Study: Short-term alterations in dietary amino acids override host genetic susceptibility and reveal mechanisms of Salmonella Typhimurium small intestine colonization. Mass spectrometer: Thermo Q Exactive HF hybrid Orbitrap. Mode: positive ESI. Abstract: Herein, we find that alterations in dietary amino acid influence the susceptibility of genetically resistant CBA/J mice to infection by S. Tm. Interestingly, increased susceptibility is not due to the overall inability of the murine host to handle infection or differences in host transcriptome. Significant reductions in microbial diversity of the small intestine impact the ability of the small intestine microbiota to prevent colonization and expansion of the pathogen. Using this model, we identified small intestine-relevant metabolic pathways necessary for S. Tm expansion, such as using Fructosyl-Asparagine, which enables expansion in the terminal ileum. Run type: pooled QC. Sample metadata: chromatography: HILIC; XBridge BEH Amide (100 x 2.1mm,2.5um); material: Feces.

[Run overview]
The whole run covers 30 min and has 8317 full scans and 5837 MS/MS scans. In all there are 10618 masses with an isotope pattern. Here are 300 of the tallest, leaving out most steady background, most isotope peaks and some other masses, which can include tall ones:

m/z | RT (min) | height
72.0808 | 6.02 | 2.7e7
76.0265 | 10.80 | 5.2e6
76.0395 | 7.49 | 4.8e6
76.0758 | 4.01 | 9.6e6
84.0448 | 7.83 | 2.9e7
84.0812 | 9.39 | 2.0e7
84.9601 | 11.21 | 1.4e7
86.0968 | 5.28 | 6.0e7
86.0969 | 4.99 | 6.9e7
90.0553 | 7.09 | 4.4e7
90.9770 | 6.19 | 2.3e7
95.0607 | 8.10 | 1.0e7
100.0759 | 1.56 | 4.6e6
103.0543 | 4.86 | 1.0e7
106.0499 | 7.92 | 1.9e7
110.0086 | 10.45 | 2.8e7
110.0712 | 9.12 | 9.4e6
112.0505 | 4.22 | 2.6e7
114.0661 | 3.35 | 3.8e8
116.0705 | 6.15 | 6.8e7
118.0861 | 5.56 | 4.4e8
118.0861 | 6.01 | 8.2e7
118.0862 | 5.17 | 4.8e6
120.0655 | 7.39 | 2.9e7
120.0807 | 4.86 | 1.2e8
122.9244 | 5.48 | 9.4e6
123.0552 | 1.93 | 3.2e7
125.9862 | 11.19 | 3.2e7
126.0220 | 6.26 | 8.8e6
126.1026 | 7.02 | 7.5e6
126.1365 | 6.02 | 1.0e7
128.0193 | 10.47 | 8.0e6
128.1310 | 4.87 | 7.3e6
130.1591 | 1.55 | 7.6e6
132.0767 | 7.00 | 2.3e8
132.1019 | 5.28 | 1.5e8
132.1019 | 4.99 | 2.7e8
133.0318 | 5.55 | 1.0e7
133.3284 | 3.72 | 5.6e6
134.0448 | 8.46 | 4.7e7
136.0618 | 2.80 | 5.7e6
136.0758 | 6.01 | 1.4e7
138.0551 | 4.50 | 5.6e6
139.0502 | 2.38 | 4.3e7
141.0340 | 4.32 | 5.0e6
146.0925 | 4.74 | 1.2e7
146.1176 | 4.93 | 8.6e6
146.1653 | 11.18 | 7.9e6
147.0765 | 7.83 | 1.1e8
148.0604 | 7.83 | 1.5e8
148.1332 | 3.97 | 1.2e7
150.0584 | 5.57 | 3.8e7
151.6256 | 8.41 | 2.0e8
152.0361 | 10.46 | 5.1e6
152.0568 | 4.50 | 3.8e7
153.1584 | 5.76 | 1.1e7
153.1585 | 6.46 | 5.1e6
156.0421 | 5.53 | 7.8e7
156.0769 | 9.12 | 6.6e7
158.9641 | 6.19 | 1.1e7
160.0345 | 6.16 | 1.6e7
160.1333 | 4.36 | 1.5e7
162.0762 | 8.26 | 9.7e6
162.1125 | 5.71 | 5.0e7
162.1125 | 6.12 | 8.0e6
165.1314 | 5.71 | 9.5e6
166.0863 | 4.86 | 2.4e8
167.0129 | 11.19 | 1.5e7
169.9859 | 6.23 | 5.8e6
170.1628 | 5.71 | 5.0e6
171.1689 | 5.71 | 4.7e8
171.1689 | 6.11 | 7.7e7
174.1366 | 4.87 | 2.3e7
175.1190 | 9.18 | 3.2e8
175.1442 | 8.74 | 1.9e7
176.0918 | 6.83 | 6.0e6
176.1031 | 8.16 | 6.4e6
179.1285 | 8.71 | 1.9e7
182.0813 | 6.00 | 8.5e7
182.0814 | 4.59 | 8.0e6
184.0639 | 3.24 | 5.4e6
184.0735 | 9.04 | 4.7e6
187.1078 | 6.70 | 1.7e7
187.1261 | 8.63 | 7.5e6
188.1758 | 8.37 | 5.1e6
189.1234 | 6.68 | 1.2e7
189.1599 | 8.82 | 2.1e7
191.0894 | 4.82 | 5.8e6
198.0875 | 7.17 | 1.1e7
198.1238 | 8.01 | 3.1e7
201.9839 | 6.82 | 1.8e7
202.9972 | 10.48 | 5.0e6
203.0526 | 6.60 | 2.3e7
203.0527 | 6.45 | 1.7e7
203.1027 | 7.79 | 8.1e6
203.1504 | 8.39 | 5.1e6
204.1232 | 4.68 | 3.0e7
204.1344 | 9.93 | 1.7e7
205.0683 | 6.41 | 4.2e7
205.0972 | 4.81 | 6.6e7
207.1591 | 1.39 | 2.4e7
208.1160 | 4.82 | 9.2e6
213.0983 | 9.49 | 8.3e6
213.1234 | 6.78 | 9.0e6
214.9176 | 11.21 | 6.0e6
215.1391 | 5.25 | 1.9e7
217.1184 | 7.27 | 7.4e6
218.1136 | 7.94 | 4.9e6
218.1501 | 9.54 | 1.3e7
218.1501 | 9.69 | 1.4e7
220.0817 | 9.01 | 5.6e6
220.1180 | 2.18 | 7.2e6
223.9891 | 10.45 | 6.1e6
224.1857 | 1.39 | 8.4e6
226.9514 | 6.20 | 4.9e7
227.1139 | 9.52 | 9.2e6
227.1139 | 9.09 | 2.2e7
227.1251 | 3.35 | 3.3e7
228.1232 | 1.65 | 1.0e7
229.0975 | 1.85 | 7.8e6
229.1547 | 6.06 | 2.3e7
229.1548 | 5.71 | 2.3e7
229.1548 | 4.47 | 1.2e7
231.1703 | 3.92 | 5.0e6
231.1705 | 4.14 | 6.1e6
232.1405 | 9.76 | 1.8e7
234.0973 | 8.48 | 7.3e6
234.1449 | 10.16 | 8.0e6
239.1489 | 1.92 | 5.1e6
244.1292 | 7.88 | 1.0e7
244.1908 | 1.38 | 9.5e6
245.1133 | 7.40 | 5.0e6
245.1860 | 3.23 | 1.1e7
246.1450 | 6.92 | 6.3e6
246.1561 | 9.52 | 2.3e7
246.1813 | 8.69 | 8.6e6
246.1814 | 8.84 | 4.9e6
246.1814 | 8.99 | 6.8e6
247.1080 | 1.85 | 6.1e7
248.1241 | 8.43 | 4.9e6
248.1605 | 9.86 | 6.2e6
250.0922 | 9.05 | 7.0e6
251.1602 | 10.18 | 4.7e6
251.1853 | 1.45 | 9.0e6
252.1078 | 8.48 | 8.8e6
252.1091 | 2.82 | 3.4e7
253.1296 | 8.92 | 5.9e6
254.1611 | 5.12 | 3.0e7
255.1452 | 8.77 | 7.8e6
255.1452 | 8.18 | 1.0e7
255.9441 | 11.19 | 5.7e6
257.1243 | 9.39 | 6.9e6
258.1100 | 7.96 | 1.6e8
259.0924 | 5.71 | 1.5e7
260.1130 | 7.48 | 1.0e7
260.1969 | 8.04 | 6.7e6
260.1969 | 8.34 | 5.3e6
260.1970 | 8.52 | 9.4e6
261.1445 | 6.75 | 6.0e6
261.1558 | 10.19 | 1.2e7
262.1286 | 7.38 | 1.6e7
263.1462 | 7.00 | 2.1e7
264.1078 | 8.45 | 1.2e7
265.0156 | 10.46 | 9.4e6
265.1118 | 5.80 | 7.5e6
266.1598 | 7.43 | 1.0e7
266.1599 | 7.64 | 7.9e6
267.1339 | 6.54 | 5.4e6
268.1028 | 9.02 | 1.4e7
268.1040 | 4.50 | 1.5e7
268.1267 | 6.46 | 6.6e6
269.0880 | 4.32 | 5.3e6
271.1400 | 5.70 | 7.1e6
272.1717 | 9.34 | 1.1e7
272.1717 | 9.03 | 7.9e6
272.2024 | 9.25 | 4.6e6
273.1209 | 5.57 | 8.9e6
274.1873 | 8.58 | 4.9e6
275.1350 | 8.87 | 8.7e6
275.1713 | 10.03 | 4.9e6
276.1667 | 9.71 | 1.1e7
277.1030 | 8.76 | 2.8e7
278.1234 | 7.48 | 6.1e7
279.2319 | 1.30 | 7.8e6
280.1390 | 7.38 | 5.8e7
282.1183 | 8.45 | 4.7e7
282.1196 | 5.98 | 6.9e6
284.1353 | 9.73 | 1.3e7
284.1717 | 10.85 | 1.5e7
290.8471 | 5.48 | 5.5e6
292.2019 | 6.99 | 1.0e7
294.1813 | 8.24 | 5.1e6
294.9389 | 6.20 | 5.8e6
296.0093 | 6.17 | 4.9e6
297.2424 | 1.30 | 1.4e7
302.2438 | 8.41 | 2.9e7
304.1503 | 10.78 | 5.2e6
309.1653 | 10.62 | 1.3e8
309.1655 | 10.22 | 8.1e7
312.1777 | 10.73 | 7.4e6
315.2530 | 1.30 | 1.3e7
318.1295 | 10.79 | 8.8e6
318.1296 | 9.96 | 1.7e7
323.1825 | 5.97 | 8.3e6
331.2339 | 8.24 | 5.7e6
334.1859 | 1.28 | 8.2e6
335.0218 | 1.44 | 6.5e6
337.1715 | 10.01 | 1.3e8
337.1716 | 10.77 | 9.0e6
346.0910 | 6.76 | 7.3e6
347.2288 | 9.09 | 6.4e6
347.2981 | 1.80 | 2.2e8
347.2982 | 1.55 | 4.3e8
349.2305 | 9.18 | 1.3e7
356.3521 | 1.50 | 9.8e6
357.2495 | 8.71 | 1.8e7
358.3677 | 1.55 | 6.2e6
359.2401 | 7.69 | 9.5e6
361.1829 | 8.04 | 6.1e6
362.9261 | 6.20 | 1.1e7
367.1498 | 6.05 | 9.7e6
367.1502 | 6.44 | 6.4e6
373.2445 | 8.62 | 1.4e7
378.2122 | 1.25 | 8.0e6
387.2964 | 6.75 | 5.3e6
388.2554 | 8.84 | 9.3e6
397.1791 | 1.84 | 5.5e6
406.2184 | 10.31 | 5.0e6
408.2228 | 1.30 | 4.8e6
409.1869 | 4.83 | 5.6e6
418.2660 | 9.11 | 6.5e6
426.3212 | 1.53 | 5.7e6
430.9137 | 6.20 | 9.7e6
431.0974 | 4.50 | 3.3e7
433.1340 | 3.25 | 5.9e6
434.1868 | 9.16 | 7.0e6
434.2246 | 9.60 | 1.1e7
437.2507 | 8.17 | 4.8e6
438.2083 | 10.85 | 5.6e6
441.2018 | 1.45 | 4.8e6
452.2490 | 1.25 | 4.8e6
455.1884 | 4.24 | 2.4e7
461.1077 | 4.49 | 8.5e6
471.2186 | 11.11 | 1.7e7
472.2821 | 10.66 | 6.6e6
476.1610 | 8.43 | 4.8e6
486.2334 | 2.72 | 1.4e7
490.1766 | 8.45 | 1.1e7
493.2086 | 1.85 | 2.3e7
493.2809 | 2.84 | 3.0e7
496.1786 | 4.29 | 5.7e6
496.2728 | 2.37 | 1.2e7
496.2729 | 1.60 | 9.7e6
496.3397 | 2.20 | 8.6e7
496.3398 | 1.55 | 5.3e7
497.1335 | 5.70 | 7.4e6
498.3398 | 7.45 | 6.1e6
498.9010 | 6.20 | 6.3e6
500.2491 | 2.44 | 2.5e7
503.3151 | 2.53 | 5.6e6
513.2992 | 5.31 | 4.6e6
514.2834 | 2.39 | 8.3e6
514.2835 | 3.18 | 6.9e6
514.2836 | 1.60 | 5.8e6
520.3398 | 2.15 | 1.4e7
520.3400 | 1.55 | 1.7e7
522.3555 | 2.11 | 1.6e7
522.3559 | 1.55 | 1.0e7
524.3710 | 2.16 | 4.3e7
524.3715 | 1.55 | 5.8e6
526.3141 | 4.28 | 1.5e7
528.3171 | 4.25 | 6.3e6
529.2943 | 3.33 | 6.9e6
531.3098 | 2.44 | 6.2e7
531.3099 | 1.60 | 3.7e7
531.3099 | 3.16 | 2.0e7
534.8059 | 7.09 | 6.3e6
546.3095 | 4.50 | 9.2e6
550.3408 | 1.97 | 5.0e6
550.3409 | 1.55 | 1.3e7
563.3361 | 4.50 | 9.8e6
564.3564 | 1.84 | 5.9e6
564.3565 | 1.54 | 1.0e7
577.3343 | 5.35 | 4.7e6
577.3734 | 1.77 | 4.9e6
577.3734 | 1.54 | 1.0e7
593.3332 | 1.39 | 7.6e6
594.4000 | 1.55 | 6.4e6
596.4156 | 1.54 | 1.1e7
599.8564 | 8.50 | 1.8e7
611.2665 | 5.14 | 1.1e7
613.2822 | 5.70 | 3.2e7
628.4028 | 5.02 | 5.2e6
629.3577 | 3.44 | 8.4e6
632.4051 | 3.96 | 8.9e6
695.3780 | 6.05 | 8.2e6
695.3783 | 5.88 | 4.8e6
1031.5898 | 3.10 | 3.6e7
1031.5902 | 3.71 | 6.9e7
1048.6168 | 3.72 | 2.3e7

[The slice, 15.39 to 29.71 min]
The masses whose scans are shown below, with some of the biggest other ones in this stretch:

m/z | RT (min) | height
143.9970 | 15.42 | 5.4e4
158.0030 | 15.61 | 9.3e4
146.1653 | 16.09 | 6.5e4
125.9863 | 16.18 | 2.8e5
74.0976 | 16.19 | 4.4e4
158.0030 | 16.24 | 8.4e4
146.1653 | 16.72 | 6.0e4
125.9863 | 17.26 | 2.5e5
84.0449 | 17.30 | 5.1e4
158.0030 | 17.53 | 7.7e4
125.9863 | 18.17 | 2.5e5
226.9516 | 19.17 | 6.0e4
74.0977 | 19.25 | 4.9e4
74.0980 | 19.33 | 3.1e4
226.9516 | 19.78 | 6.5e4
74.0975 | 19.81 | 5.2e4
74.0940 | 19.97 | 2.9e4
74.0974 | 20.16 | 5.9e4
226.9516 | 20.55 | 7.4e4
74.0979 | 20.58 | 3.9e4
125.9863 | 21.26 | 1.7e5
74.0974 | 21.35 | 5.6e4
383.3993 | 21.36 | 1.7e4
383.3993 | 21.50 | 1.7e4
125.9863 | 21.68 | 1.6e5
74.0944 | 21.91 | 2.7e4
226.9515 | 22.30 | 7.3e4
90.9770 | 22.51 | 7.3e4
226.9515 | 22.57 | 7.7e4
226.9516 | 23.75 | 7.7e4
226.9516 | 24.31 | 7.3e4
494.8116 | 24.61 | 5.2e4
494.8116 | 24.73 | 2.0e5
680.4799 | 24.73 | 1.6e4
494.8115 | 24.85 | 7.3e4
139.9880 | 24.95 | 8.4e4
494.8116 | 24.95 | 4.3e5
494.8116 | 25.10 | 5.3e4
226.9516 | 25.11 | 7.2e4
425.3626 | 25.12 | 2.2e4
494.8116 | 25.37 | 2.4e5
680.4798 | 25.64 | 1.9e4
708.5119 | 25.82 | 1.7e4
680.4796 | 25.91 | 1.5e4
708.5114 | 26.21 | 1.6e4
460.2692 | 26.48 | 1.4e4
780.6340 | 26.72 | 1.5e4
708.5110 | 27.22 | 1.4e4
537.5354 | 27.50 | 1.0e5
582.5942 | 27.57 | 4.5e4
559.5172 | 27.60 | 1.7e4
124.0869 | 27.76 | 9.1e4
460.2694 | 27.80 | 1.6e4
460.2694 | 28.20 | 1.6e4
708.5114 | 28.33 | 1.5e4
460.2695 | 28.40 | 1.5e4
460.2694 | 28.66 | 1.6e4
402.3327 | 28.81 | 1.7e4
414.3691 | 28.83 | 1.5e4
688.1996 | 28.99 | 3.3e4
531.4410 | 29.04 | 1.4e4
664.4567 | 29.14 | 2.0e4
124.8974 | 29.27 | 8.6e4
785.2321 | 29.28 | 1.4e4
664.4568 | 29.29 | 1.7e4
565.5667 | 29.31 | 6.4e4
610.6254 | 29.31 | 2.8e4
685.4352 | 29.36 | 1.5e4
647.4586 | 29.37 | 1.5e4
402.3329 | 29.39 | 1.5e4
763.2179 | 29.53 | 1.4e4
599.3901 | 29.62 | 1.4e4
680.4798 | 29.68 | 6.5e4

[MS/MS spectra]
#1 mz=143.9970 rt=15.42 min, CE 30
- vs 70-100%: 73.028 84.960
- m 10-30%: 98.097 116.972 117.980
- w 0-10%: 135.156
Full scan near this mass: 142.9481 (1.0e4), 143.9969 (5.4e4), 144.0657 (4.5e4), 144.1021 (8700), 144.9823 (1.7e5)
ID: No confident formula. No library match. The spectrum may be mixed.

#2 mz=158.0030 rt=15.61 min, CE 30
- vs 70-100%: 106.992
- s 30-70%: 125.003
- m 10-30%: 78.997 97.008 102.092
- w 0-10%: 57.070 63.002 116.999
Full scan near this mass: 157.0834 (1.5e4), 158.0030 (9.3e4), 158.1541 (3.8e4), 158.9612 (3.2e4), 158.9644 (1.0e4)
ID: No confident formula. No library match.

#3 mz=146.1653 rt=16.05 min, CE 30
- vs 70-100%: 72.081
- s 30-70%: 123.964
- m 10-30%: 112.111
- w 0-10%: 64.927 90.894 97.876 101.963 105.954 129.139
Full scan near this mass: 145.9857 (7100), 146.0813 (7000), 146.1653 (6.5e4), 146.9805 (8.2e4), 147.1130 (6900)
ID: [M+H]+ of C7H19N3, probably spermidine, NCCCCNCCCN. Likely class: Organonitrogen compounds.
Structure candidates for C7H19N3 [M+H]+, most likely first:
  0.89 spermidine, NCCCCNCCCN
  0.11 not listed
Peak formulas, by exact mass:
  129.139 = C7H17N2+ loss of NH3
  72.081 = C4H10N+ (piece *CCCCN)

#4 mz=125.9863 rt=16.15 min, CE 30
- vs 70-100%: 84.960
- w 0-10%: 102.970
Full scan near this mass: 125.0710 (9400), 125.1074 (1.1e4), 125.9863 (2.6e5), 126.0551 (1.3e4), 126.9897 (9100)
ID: Probably not a sample metabolite as such: calcium adduct ion, CaC3H4NO2+.

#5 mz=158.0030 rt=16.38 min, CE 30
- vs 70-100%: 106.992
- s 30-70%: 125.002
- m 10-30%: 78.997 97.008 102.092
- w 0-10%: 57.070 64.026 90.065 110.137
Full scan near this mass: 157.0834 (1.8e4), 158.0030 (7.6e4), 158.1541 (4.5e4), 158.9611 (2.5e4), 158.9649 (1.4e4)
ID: No confident formula. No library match.

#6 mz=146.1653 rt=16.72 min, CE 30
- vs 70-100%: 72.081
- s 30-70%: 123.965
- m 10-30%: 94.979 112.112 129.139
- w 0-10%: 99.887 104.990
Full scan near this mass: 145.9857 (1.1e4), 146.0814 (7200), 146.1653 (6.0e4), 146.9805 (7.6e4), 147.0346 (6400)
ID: [M+H]+ of C7H19N3, probably spermidine, NCCCCNCCCN. Likely class: Organonitrogen compounds.
Structure candidates for C7H19N3 [M+H]+, most likely first:
  0.81 spermidine, NCCCCNCCCN
  0.19 not listed
Peak formulas, by exact mass:
  129.139 = C7H17N2+ loss of NH3
  72.081 = C4H10N+ (piece *CCCCN)

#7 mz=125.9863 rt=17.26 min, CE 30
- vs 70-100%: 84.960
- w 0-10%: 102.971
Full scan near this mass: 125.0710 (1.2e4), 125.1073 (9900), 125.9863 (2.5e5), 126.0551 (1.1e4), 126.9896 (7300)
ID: Probably not a sample metabolite as such: calcium adduct ion, CaC3H4NO2+.

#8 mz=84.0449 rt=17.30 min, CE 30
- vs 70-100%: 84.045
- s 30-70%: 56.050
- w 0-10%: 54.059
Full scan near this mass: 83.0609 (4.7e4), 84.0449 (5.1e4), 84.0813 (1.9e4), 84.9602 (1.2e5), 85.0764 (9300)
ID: Tentative composition C4H6NO+.
Peak formulas, by exact mass:
  84.045 = C4H6NO+ (precursor)
  56.050 = C3H6N+ loss of CO

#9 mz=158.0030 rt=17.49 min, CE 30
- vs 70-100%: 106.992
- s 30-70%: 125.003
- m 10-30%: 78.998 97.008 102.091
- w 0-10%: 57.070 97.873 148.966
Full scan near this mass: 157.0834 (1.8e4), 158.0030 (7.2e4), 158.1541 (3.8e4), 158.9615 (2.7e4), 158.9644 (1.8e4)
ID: No confident formula. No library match.

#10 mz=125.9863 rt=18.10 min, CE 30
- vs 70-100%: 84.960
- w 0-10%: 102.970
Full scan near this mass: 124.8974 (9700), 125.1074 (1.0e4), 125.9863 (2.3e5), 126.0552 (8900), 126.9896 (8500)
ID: Probably not a sample metabolite as such: calcium adduct ion, CaC3H4NO2+.

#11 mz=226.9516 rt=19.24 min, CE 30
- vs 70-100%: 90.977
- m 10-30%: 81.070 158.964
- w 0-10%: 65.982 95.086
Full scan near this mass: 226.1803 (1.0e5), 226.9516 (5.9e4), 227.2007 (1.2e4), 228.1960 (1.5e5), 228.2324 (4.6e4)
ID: Likely salt cluster ion.

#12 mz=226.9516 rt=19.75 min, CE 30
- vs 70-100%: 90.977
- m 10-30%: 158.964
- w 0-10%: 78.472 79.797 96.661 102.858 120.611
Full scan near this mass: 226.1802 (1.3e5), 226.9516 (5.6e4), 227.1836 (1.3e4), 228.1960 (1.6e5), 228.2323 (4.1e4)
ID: Likely salt cluster ion. This scan alone may not settle the call.

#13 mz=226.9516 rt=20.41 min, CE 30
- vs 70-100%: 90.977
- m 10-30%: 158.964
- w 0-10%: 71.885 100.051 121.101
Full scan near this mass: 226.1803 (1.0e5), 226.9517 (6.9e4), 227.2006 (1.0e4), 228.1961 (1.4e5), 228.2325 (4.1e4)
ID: Likely salt cluster ion.

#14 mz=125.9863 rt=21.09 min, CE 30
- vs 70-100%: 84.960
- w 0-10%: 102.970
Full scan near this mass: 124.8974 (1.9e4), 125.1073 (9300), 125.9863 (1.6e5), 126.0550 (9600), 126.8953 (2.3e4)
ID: Probably not a sample metabolite as such: calcium adduct ion, CaC3H4NO2+.

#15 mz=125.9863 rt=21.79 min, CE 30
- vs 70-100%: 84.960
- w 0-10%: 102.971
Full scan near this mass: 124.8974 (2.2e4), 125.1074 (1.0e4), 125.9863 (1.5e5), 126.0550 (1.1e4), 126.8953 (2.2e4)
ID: Likely inorganic or metal-containing ion.

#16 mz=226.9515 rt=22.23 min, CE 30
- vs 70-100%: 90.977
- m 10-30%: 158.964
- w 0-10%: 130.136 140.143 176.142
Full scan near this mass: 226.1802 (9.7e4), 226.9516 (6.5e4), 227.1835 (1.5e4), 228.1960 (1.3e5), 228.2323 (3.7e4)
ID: Likely salt cluster ion.

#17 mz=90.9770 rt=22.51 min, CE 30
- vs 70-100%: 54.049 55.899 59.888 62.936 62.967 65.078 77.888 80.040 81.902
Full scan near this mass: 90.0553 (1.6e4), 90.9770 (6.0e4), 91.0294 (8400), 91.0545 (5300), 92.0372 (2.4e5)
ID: Likely salt cluster ion.

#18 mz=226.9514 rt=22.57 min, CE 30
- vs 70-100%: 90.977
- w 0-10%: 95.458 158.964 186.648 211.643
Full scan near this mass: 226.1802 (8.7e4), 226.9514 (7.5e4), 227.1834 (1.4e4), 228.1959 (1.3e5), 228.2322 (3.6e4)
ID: Likely salt cluster ion.

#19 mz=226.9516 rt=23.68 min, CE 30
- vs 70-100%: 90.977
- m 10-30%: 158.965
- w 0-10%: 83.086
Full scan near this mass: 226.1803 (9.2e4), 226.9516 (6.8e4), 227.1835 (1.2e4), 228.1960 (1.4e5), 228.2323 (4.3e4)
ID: Likely salt cluster ion.

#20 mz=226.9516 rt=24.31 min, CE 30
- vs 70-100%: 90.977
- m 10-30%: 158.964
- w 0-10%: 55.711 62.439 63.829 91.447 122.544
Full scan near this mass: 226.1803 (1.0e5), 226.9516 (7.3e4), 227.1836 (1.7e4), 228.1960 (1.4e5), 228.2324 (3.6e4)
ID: Likely salt cluster ion.

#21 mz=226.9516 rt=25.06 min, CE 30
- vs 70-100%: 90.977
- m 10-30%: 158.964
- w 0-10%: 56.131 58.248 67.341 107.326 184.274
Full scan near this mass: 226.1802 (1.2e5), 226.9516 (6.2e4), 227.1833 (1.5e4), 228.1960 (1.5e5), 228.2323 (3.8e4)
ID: Likely salt cluster ion.

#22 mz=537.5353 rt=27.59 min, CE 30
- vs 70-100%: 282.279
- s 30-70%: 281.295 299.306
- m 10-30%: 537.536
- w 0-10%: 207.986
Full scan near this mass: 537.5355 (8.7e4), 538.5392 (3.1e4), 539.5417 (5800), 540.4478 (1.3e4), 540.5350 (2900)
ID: Likely N-[2-(hexadecanoylamino)ethyl]hexadecanamide, CCCCCCCCCCCCCCCC(=O)NCCNC(=O)CCCCCCCCCCCCCCC or a close isomer (C34H68N2O2, [M+H]+). Likely class: Fatty Acyls.
Peak formulas, by exact mass:
  537.536 = C34H69N2O2+ (precursor)
  299.306 = C18H39N2O+
  282.279 = C18H36NO+
  281.295 = C18H37N2+

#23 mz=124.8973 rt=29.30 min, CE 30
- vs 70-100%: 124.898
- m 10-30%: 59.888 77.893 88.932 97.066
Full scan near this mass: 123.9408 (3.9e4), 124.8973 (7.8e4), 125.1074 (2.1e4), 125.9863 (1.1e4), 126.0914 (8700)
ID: Likely inorganic or metal-containing ion.

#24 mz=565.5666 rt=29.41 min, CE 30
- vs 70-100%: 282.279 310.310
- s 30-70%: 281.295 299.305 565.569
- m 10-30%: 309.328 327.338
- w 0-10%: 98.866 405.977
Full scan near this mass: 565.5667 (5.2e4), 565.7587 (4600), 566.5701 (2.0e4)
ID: Likely N-[2-(hexadecanoylamino)ethyl]octadecanamide, CCCCCCCCCCCCCCCCCC(=O)NCCNC(=O)CCCCCCCCCCCCCCC or a close isomer (C36H72N2O2, [M+H]+). Likely class: Fatty Acyls.
Peak formulas, by exact mass:
  565.569 = C36H73N2O2+ (precursor)
  327.338 = C20H43N2O+
  310.310 = C20H40NO+
  282.279 = C18H36NO+
  281.295 = C18H37N2+

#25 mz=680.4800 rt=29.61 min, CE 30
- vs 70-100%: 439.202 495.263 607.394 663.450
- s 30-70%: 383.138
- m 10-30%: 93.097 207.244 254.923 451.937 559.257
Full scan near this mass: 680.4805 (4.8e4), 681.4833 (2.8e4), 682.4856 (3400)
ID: Composition C42H67NO4P+; not identified further. This scan alone may not settle the call.

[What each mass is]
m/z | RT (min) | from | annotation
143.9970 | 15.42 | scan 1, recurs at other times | unassigned (perhaps background, or a peak's tail)
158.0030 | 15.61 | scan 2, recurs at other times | unassigned (perhaps background, or a peak's tail)
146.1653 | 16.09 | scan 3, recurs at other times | likely spermidine, C7H19N3 [M+H]+ (perhaps background, or a peak's tail)
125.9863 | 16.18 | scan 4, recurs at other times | probably a calcium adduct ion (perhaps background, or a peak's tail)
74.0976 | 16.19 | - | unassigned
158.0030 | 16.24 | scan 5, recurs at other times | unassigned (perhaps background, or a peak's tail)
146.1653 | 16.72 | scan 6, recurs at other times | likely spermidine, C7H19N3 [M+H]+ (perhaps background, or a peak's tail)
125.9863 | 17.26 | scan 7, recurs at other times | probably a calcium adduct ion (perhaps background, or a peak's tail)
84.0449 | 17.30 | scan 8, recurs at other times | tentatively C4H6NO+ (perhaps background, or a peak's tail)
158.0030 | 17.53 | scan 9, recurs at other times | unassigned (perhaps background, or a peak's tail)
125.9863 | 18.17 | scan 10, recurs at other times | probably a calcium adduct ion (perhaps background, or a peak's tail)
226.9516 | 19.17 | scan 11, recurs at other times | probably a salt cluster ion (perhaps background, or a peak's tail)
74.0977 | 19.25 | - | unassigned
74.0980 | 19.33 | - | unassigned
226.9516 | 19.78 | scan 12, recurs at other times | probably a salt cluster ion (perhaps background, or a peak's tail)
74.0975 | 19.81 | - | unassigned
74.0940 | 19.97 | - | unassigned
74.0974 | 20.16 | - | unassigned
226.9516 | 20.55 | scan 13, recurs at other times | probably a salt cluster ion (perhaps background, or a peak's tail)
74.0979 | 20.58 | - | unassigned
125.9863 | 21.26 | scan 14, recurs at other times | probably a calcium adduct ion (perhaps background, or a peak's tail)
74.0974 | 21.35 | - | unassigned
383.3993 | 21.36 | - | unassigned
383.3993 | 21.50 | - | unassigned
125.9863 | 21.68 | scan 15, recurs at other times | probably an inorganic or metal-containing ion (perhaps background, or a peak's tail)
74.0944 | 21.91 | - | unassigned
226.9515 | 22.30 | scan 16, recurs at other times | probably a salt cluster ion (perhaps background, or a peak's tail)
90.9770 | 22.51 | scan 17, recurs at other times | probably a salt cluster ion (perhaps background, or a peak's tail)
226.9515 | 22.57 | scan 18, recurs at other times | probably a salt cluster ion (perhaps background, or a peak's tail)
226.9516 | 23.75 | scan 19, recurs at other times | probably a salt cluster ion (perhaps background, or a peak's tail)
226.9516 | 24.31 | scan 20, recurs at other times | probably a salt cluster ion (perhaps background, or a peak's tail)
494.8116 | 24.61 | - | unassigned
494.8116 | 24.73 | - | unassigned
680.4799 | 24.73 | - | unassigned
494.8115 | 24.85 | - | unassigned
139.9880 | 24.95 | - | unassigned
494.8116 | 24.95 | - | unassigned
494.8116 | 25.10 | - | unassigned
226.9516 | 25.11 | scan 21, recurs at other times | probably a salt cluster ion (perhaps background, or a peak's tail)
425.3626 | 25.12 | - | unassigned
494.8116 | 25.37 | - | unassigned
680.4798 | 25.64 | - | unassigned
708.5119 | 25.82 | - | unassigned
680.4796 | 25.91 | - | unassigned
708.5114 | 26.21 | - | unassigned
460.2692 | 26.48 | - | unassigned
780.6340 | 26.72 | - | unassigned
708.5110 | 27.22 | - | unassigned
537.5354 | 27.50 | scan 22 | likely N-[2-(hexadecanoylamino)ethyl]hexadecanamide or an isomer, C34H68N2O2 [M+H]+, usually a lab contaminant
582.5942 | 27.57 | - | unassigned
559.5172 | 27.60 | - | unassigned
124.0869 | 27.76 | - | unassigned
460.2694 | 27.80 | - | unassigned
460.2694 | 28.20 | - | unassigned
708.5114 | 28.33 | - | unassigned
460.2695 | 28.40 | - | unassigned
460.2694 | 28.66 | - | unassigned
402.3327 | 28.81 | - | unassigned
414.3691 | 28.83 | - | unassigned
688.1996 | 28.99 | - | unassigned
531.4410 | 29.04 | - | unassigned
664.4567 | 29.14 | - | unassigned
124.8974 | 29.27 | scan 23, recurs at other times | probably an inorganic or metal-containing ion (perhaps background, or a peak's tail)
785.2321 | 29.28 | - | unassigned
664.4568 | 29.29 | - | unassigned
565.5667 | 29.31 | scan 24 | likely N-[2-(hexadecanoylamino)ethyl]octadecanamide or an isomer, C36H72N2O2 [M+H]+, usually a lab contaminant
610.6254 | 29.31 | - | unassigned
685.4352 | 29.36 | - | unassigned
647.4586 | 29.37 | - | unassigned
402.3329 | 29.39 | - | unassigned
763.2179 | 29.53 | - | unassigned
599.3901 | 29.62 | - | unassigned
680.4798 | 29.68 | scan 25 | probably C42H67NO4P+